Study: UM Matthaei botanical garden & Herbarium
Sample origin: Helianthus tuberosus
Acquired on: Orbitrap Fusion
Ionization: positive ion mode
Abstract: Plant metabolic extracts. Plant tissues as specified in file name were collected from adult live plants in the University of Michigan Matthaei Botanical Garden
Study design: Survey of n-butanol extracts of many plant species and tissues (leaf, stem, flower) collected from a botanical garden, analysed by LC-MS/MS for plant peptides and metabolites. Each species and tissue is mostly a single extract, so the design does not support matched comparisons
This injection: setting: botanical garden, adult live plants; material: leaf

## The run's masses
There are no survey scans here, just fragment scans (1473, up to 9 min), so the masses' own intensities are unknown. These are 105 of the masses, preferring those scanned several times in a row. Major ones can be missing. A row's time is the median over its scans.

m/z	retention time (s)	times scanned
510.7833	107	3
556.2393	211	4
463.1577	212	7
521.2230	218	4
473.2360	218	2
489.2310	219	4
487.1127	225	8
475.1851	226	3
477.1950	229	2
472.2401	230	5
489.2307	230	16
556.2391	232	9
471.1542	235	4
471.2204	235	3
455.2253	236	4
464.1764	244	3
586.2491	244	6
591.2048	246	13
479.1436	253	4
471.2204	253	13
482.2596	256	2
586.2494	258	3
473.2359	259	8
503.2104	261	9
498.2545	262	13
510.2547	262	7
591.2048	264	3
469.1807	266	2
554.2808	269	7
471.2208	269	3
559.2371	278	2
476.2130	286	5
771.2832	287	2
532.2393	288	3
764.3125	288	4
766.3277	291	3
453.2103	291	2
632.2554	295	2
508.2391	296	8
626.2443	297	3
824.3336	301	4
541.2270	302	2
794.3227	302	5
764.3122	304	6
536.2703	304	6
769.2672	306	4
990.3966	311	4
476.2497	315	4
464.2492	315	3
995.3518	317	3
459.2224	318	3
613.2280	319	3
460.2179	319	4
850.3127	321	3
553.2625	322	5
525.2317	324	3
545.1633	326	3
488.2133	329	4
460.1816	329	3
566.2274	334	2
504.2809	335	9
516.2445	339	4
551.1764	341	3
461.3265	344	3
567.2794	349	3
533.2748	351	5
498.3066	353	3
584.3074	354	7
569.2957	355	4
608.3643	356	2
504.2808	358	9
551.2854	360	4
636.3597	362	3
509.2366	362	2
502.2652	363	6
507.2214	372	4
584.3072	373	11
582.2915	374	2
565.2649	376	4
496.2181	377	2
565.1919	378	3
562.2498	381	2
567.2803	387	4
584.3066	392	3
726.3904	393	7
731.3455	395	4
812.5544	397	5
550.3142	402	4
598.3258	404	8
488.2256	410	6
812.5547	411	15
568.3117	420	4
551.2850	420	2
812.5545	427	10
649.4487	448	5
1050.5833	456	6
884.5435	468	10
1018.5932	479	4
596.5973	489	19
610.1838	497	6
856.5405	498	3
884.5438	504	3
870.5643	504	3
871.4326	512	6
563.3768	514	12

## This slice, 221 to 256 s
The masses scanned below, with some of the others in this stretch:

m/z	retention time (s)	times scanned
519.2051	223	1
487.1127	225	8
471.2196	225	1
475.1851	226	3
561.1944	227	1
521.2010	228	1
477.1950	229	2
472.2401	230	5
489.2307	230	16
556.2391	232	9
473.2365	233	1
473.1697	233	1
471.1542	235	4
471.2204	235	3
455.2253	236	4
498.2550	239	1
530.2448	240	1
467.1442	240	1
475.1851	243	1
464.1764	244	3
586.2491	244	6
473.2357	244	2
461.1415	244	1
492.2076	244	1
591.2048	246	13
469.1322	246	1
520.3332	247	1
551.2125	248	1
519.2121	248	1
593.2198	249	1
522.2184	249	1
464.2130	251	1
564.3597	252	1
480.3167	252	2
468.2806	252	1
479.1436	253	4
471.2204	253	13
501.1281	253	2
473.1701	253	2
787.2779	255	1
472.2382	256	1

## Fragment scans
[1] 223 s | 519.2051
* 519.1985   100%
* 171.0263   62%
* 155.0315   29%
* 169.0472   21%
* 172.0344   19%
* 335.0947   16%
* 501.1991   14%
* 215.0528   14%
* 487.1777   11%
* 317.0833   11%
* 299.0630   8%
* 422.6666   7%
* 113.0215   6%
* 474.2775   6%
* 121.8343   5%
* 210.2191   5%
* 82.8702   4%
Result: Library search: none. Candidate ion formulas, none certain: C21H36NaO13+ 0.70. If right, neutral C21H36O13, [M+Na]+. If C21H36NaO13+: fragment formulas: 487.1777 C20H32NaO12+, 335.0947 C11H20NaO10+, 317.0833 C11H18NaO9+, 215.0528 C7H12NaO6+, 171.0263 C5H8NaO5+, 169.0472 C6H10NaO4+, 155.0315 C5H8NaO4+, 113.0215 C3H6NaO3+. Losses from the precursor: CH4O to 487.1777.

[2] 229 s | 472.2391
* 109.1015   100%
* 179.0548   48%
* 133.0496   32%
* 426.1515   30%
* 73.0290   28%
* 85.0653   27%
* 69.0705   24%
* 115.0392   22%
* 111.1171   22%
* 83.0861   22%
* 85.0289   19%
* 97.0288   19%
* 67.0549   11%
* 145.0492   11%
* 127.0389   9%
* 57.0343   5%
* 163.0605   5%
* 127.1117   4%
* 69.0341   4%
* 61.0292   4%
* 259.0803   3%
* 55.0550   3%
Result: Likely formula C19H34O12 ([M+NH4]+, ion C19H38NO12+). (p = 0.98). Class: Fatty Acyls.
Fragment ions: 179.0548: C6H11O6+; 163.0605: C6H11O5+; 145.0492: C6H9O4+; 133.0496: C5H9O4+; 127.1117: C8H15O+; 127.0389: C6H7O3+; 115.0392: C5H7O3+; 111.1171: C8H15+; 109.1015: C8H13+; 97.0288: C5H5O2+; 85.0653: C5H9O+; 85.0289: C4H5O2+; 83.0861: C6H11+; 73.0290: C3H5O2+; 69.0705: C5H9+; 69.0341: C4H5O+; 67.0549: C5H7+; 57.0343: C3H5O+

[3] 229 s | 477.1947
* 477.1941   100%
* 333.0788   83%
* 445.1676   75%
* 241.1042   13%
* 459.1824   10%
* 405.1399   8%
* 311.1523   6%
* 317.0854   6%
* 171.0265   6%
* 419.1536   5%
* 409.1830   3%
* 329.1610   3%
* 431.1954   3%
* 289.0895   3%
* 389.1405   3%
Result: Elutes with scan 2, and the two masses fit one molecule, C19H34O12, as [M+NH4]+ there and [M+Na]+ here. So this ion is probably C19H34NaO12+.
Fragment ions: 477.1941: C19H34NaO12+ (precursor); 459.1824: C19H32NaO11+ loss of H2O; 445.1676: C18H30NaO11+ loss of CH4O; 333.0788: C11H18NaO10+; 329.1610: C16H25O7+; 317.0854: C11H18NaO9+; 241.1042: C10H18NaO5+; 171.0265: C5H8NaO5+

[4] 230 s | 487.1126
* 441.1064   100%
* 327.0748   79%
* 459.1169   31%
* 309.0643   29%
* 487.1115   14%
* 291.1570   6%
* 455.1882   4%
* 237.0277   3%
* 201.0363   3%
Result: Reads as metal adduct ion. (p = 0.55)

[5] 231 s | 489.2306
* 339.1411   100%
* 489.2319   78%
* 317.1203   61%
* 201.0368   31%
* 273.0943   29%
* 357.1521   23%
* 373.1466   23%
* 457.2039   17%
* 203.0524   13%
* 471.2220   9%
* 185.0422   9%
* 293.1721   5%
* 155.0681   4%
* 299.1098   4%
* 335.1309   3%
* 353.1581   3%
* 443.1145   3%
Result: Likely formula C21H38O11 ([M+Na]+, ion C21H38NaO11+). (p = 0.80).
Fragment ions: 489.2319: C21H38NaO11+ (precursor); 471.2220: C21H36NaO10+ loss of H2O; 457.2039: C20H34NaO10+ loss of CH4O; 373.1466: C15H26NaO9+; 357.1521: C15H26NaO8+; 339.1411: C15H24NaO7+; 317.1203: C12H22NaO8+; 293.1721: C15H26NaO4+; 273.0943: C10H18NaO7+; 203.0524: C6H12NaO6+; 201.0368: C6H10NaO6+; 185.0422: C6H10NaO5+; 155.0681: C6H12NaO3+

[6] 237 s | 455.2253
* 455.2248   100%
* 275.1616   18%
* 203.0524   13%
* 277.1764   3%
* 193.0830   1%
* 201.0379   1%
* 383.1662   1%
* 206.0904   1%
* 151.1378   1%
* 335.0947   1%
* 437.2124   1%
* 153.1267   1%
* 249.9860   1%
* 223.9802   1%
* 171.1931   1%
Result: Likely formula C21H36O9 ([M+Na]+, ion C21H36NaO9+). (p = 0.98).
Fragment ions: 455.2248: C21H36NaO9+ (precursor); 383.1662: C17H28NaO8+ loss of C4H8O; 277.1764: C15H26NaO3+; 275.1616: C15H24NaO3+; 203.0524: C6H12NaO6+; 201.0379: C6H10NaO6+; 193.0830: C9H14NaO3+

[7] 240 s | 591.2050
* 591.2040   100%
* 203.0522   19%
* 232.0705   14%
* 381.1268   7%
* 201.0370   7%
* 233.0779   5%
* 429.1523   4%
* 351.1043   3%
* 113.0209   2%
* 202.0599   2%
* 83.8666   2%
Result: Likely formula C27H36O13 ([M+Na]+, ion C27H36NaO13+). (p = 0.94).
Fragment ions: 591.2040: C27H36NaO13+ (precursor); 429.1523: C21H26NaO8+; 351.1043: C15H20NaO8+; 233.0779: C11H14NaO4+; 232.0705: C11H13NaO4+•; 203.0522: C6H12NaO6+; 202.0599: C10H11NaO3+•; 201.0370: C6H10NaO6+; 113.0209: C3H6NaO3+
Possible structures for C27H36O13 [M+Na]+ (probability): Guaiacylglycerol beta-sinapyl ether 7-O-glucoside, COc1cc(C(OC2OC(CO)C(O)C(O)C2O)C(CO)Oc2c(OC)cc(C=CCO)cc2OC)ccc1O, p=46%; COc1cc(C=CCO)ccc1OC(CO)C(OC1OC(CO)C(O)C(O)C1O)c1cc(OC)c(O)c(OC)c1, p=13%; Citrusin B, COc1cc(C(O)C(CO)Oc2c(OC)cc(C=CCO)cc2OC)ccc1OC1OC(CO)C(O)C(O)C1O, p=6%; not listed, p=35%

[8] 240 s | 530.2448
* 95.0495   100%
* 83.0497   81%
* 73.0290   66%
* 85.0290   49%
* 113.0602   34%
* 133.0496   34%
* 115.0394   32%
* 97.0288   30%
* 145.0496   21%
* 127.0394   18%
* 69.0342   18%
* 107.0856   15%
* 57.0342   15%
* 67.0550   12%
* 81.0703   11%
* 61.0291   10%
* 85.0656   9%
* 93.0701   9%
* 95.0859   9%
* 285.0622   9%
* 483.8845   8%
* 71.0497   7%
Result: Likely formula C21H36O14 ([M+NH4]+, ion C21H40NO14+). (p = 0.79).
Fragment ions: 145.0496: C6H9O4+; 133.0496: C5H9O4+; 127.0394: C6H7O3+; 115.0394: C5H7O3+; 113.0602: C6H9O2+; 107.0856: C8H11+; 97.0288: C5H5O2+; 95.0859: C7H11+; 95.0495: C6H7O+; 93.0701: C7H9+; 85.0656: C5H9O+; 85.0290: C4H5O2+; 83.0497: C5H7O+; 81.0703: C6H9+; 73.0290: C3H5O2+; 71.0497: C4H7O+; 69.0342: C4H5O+; 67.0550: C5H7+; 61.0291: C2H5O2+; 57.0342: C3H5O+
Possible structures (probability): CC1OC(OC2C(OCCCN)OC(CO)C(O)C2OC2OC(CO)C(O)C(O)C2O)CC(O)C1O as [M+H]+, p=14%; COC1C(C)C(C)OC(C)C1OC1OC(COC2OC(C(=O)O)C(O)C(O)C2O)C(O)C(O)C1O as [M+NH4]+, p=3%; not listed, p=83%

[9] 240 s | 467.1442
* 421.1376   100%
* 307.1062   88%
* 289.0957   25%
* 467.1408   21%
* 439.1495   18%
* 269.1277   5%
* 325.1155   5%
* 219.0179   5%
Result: Reads as metal adduct ion. (p = 0.72)

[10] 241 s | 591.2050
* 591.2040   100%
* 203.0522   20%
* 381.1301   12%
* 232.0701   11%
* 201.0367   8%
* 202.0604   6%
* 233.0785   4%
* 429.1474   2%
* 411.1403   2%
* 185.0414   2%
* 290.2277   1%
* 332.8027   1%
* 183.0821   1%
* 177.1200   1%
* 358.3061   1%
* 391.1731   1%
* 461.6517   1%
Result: Likely formula C27H36O13 ([M+Na]+, ion C27H36NaO13+). (p = 0.94).
Fragment ions: 591.2040: C27H36NaO13+ (precursor); 411.1403: C21H24NaO7+; 391.1731: C19H28NaO7+; 381.1301: C20H22NaO6+; 233.0785: C11H14NaO4+; 232.0701: C11H13NaO4+•; 203.0522: C6H12NaO6+; 202.0604: C10H11NaO3+•; 201.0367: C6H10NaO6+; 185.0414: C6H10NaO5+
Possible structures for C27H36O13 [M+Na]+ (probability): Guaiacylglycerol beta-sinapyl ether 7-O-glucoside, COc1cc(C(OC2OC(CO)C(O)C(O)C2O)C(CO)Oc2c(OC)cc(C=CCO)cc2OC)ccc1O, p=46%; COc1cc(C=CCO)ccc1OC(CO)C(OC1OC(CO)C(O)C(O)C1O)c1cc(OC)c(O)c(OC)c1, p=13%; Citrusin B, COc1cc(C(O)C(CO)Oc2c(OC)cc(C=CCO)cc2OC)ccc1OC1OC(CO)C(O)C(O)C1O, p=6%; not listed, p=35%

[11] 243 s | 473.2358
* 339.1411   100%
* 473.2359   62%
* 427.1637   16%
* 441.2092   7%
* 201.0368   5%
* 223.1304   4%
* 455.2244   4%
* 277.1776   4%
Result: Likely formula C21H38O10 ([M+Na]+, ion C21H38NaO10+). (p = 0.96).
Fragment ions: 473.2359: C21H38NaO10+ (precursor); 455.2244: C21H36NaO9+ loss of H2O; 441.2092: C20H34NaO9+ loss of CH4O; 339.1411: C15H24NaO7+; 223.1304: C11H20NaO3+; 201.0368: C6H10NaO6+

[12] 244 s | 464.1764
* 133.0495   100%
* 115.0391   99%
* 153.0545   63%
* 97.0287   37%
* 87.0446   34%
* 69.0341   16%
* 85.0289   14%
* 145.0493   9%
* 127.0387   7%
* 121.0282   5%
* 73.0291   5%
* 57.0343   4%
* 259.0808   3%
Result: Tentative: Gaultherin (C19H26O12, [M+NH4]+), COC(=O)c1ccccc1OC1OC(COC2OCC(O)C(O)C2O)C(O)C(O)C1O, or a close isomer.
Fragment ions: 259.0808: C11H15O7+; 153.0545: C8H9O3+; 145.0493: C6H9O4+; 133.0495: C5H9O4+; 127.0387: C6H7O3+; 121.0282: C7H5O2+; 115.0391: C5H7O3+; 97.0287: C5H5O2+; 87.0446: C4H7O2+; 85.0289: C4H5O2+; 73.0291: C3H5O2+; 69.0341: C4H5O+; 57.0343: C3H5O+

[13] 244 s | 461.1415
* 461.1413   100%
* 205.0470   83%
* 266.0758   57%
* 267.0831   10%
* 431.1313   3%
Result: Likely formula C21H26O10 ([M+Na]+, ion C21H26NaO10+). (p = 0.88).
Fragment ions: 461.1413: C21H26NaO10+ (precursor); 267.0831: C11H16NaO6+; 266.0758: C11H15NaO6+•; 205.0470: C9H10NaO4+
Possible structures for C21H26O10 [M+Na]+ (probability): COc1cc(C(=O)C(CO)Oc2c(OC)cc(C(O)C(O)CO)cc2OC)ccc1O (in silico), p=23%; not listed, p=77%

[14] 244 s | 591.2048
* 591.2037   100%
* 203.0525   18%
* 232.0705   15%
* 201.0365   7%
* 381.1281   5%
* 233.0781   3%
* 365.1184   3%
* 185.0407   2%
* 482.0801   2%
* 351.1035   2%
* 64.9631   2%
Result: Likely formula C27H36O13 ([M+Na]+, ion C27H36NaO13+). (p = 0.94).
Fragment ions: 591.2037: C27H36NaO13+ (precursor); 233.0781: C11H14NaO4+; 232.0705: C11H13NaO4+•; 203.0525: C6H12NaO6+; 201.0365: C6H10NaO6+
Possible structures for C27H36O13 [M+Na]+ (probability): Guaiacylglycerol beta-sinapyl ether 7-O-glucoside, COc1cc(C(OC2OC(CO)C(O)C(O)C2O)C(CO)Oc2c(OC)cc(C=CCO)cc2OC)ccc1O, p=46%; COc1cc(C=CCO)ccc1OC(CO)C(OC1OC(CO)C(O)C(O)C1O)c1cc(OC)c(O)c(OC)c1, p=13%; Citrusin B, COc1cc(C(O)C(CO)Oc2c(OC)cc(C=CCO)cc2OC)ccc1OC1OC(CO)C(O)C(O)C1O, p=6%; not listed, p=35%

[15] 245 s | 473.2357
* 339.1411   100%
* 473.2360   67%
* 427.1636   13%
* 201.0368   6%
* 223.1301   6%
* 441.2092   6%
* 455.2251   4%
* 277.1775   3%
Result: Likely formula C21H38O10 ([M+Na]+, ion C21H38NaO10+). (p = 0.96).
Fragment ions: 473.2360: C21H38NaO10+ (precursor); 441.2092: C20H34NaO9+ loss of CH4O; 339.1411: C15H24NaO7+; 223.1301: C11H20NaO3+; 201.0368: C6H10NaO6+

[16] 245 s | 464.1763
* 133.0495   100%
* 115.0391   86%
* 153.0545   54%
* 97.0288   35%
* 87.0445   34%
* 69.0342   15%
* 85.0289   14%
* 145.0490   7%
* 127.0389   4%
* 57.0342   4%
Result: Level 3: C19H26O12 | [M+NH4]+ | Gaultherin or isomer | COC(=O)c1ccccc1OC1OC(COC2OCC(O)C(O)C2O)C(O)C(O)C1O.
Fragment ions: 153.0545: C8H9O3+; 145.0490: C6H9O4+; 133.0495: C5H9O4+; 127.0389: C6H7O3+; 115.0391: C5H7O3+; 97.0288: C5H5O2+; 87.0445: C4H7O2+; 85.0289: C4H5O2+; 69.0342: C4H5O+; 57.0342: C3H5O+

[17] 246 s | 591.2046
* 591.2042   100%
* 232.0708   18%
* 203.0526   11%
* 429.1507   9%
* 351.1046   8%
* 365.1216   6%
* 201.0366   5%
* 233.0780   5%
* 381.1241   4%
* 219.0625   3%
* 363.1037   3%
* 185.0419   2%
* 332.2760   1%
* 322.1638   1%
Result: Likely formula C27H36O13 ([M+Na]+, ion C27H36NaO13+). (p = 0.90).
Fragment ions: 591.2042: C27H36NaO13+ (precursor); 429.1507: C21H26NaO8+; 365.1216: C16H22NaO8+; 363.1037: C16H20NaO8+; 351.1046: C15H20NaO8+; 233.0780: C11H14NaO4+; 232.0708: C11H13NaO4+•; 219.0625: C10H12NaO4+; 203.0526: C6H12NaO6+; 201.0366: C6H10NaO6+; 185.0419: C6H10NaO5+
Possible structures for C27H36O13 [M+Na]+ (probability): Guaiacylglycerol beta-sinapyl ether 7-O-glucoside, COc1cc(C(OC2OC(CO)C(O)C(O)C2O)C(CO)Oc2c(OC)cc(C=CCO)cc2OC)ccc1O, p=46%; COc1cc(C=CCO)ccc1OC(CO)C(OC1OC(CO)C(O)C(O)C1O)c1cc(OC)c(O)c(OC)c1, p=13%; Citrusin B, COc1cc(C(O)C(CO)Oc2c(OC)cc(C=CCO)cc2OC)ccc1OC1OC(CO)C(O)C(O)C1O, p=6%; not listed, p=35%

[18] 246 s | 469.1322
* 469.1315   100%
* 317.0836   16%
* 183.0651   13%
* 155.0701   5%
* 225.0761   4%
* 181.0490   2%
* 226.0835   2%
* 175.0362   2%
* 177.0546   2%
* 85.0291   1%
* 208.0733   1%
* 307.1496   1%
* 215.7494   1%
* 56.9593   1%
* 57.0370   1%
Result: Comes out with scan 12, and the two masses fit one molecule, C19H26O12, as [M+NH4]+ there and [M+Na]+ here. Likely Gaultherin, COC(=O)c1ccccc1OC1OC(COC2OCC(O)C(O)C2O)C(O)C(O)C1O or a close isomer (C19H26O12, [M+Na]+). (p = 0.75).
Fragment ions: 469.1315: C19H26NaO12+ (precursor); 317.0836: C11H18NaO9+; 226.0835: C11H14O5+•; 225.0761: C11H13O5+; 183.0651: C9H11O4+; 181.0490: C9H9O4+; 177.0546: C10H9O3+; 175.0362: C8H8NaO3+; 155.0701: C8H11O3+; 85.0291: C4H5O2+
Possible structures for C19H26O12 [M+Na]+ (probability): Gaultherin, COC(=O)c1ccccc1OC1OC(COC2OCC(O)C(O)C2O)C(O)C(O)C1O, p=10%; not listed, p=90%

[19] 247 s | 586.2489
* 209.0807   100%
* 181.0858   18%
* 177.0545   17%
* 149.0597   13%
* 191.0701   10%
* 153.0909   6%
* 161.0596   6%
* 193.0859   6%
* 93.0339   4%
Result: Elutes with scan 7, and the two masses fit one molecule, C27H36O13, as [M+Na]+ there and [M+NH4]+ here. Tentatively Citrusin B, COc1cc(C(O)C(CO)Oc2c(OC)cc(C=CCO)cc2OC)ccc1OC1OC(CO)C(O)C(O)C1O or a related isomer (C27H36O13, [M+NH4]+). (p = 0.52).
Fragment ions: 209.0807: C11H13O4+; 193.0859: C11H13O3+; 191.0701: C11H11O3+; 181.0858: C10H13O3+; 177.0545: C10H9O3+; 161.0596: C10H9O2+; 153.0909: C9H13O2+; 149.0597: C9H9O2+
Possible structures for C27H36O13 [M+NH4]+ (probability): Citrusin B, COc1cc(C(O)C(CO)Oc2c(OC)cc(C=CCO)cc2OC)ccc1OC1OC(CO)C(O)C(O)C1O, p=30%; Guaiacylglycerol beta-sinapyl ether 7-O-glucoside, COc1cc(C(OC2OC(CO)C(O)C(O)C2O)C(CO)Oc2c(OC)cc(C=CCO)cc2OC)ccc1O, p=11%; COc1cc(C(O)C(CO)Oc2c(OC)cc(C=CCOC3OC(CO)C(O)C(O)C3O)cc2OC)ccc1O, p=3%; not listed, p=56%

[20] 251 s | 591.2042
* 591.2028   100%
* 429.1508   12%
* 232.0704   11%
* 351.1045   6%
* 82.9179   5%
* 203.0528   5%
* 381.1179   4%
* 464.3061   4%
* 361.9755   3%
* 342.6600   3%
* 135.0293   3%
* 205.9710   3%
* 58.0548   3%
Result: Elutes with scan 19, and the two masses fit one molecule, C27H36O13, as [M+NH4]+ there and [M+Na]+ here. That would make the ion C27H36NaO13+.
Fragment ions: 591.2028: C27H36NaO13+ (precursor); 429.1508: C21H26NaO8+; 381.1179: C18H21O9+; 351.1045: C15H20NaO8+; 232.0704: C11H13NaO4+•; 203.0528: C6H12NaO6+; 135.0293: C4H7O5+

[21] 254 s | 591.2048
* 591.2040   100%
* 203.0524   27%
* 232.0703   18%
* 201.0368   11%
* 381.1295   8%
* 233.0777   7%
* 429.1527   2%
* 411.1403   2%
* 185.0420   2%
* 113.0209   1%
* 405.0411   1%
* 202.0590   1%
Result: Comes out with scan 19, and the two masses fit one molecule, C27H36O13, as [M+NH4]+ there and [M+Na]+ here. That would make the ion C27H36NaO13+.
Fragment ions: 591.2040: C27H36NaO13+ (precursor); 411.1403: C21H24NaO7+; 381.1295: C20H22NaO6+; 232.0703: C11H13NaO4+•; 203.0524: C6H12NaO6+; 201.0368: C6H10NaO6+; 185.0420: C6H10NaO5+; 113.0209: C3H6NaO3+

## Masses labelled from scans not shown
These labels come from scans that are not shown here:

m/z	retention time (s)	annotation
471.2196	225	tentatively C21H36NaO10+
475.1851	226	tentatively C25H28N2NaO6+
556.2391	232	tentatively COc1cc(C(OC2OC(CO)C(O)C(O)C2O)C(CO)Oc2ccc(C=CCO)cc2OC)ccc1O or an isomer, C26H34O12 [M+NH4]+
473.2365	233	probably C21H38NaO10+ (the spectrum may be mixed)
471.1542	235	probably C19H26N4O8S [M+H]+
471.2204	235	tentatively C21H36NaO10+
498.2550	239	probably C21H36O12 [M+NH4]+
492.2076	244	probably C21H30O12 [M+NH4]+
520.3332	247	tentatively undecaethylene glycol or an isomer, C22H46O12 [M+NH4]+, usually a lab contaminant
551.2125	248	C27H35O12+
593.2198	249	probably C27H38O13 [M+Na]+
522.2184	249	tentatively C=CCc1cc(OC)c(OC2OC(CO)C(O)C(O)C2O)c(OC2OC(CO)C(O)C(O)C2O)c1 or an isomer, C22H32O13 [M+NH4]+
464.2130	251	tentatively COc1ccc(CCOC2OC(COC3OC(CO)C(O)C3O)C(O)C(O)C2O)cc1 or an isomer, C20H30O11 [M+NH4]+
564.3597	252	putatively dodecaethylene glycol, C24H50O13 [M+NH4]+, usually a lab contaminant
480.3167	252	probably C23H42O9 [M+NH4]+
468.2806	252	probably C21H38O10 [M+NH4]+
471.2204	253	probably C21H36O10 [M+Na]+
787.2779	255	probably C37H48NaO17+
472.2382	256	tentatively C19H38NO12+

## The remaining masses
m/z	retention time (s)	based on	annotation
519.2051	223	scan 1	unknown
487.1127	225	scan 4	probably a metal adduct ion
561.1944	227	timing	probably [M+Na]+ of the molecule that gives 556.2391 (C26H34O12)
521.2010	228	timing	probably [M+H-H2O]+ of the molecule that gives 556.2391 (C26H34O12)
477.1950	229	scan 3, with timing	probably [M+Na]+ of the molecule that gives 472.2401 (C19H34O12)
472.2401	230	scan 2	probably C19H34O12 [M+NH4]+
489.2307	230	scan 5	probably C21H38O11 [M+Na]+
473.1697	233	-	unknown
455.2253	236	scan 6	probably C21H36O9 [M+Na]+
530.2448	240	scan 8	probably C21H36O14 [M+NH4]+
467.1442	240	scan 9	probably a metal adduct ion
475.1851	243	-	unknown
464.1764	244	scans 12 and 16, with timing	probably [M+NH4]+ of the molecule that gives 469.1322 (likely Gaultherin or an isomer)
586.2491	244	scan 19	tentatively Citrusin B or an isomer, C27H36O13 [M+NH4]+
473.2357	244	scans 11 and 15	probably C21H38O10 [M+Na]+
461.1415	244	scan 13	probably C21H26O10 [M+Na]+
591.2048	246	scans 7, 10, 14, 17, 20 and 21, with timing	probably [M+Na]+ of the molecule that gives 586.2491 (tentatively Citrusin B or an isomer)
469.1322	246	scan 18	likely Gaultherin or an isomer, C19H26O12 [M+Na]+
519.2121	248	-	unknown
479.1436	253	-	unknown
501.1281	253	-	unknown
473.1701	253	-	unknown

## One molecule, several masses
- At 230 s, 2 masses probably come from one molecule, C19H34O12: 472.2401 [M+NH4]+ and 477.1950 [M+Na]+.
- At 232 s, 3 masses probably come from one molecule, tentatively COc1cc(C(OC2OC(CO)C(O)C(O)C2O)C(CO)Oc2ccc(C=CCO)cc2OC)ccc1O or an isomer (C26H34O12): 556.2391 [M+NH4]+, 561.1944 [M+Na]+ and 521.2010 [M+H-H2O]+.
- At 244 s, 2 masses probably come from one molecule, tentatively Citrusin B or an isomer (C27H36O13): 586.2491 [M+NH4]+ and 591.2048 [M+Na]+.
- At 246 s, 2 masses probably come from one molecule, likely Gaultherin or an isomer (C19H26O12): 469.1322 [M+Na]+ and 464.1764 [M+NH4]+.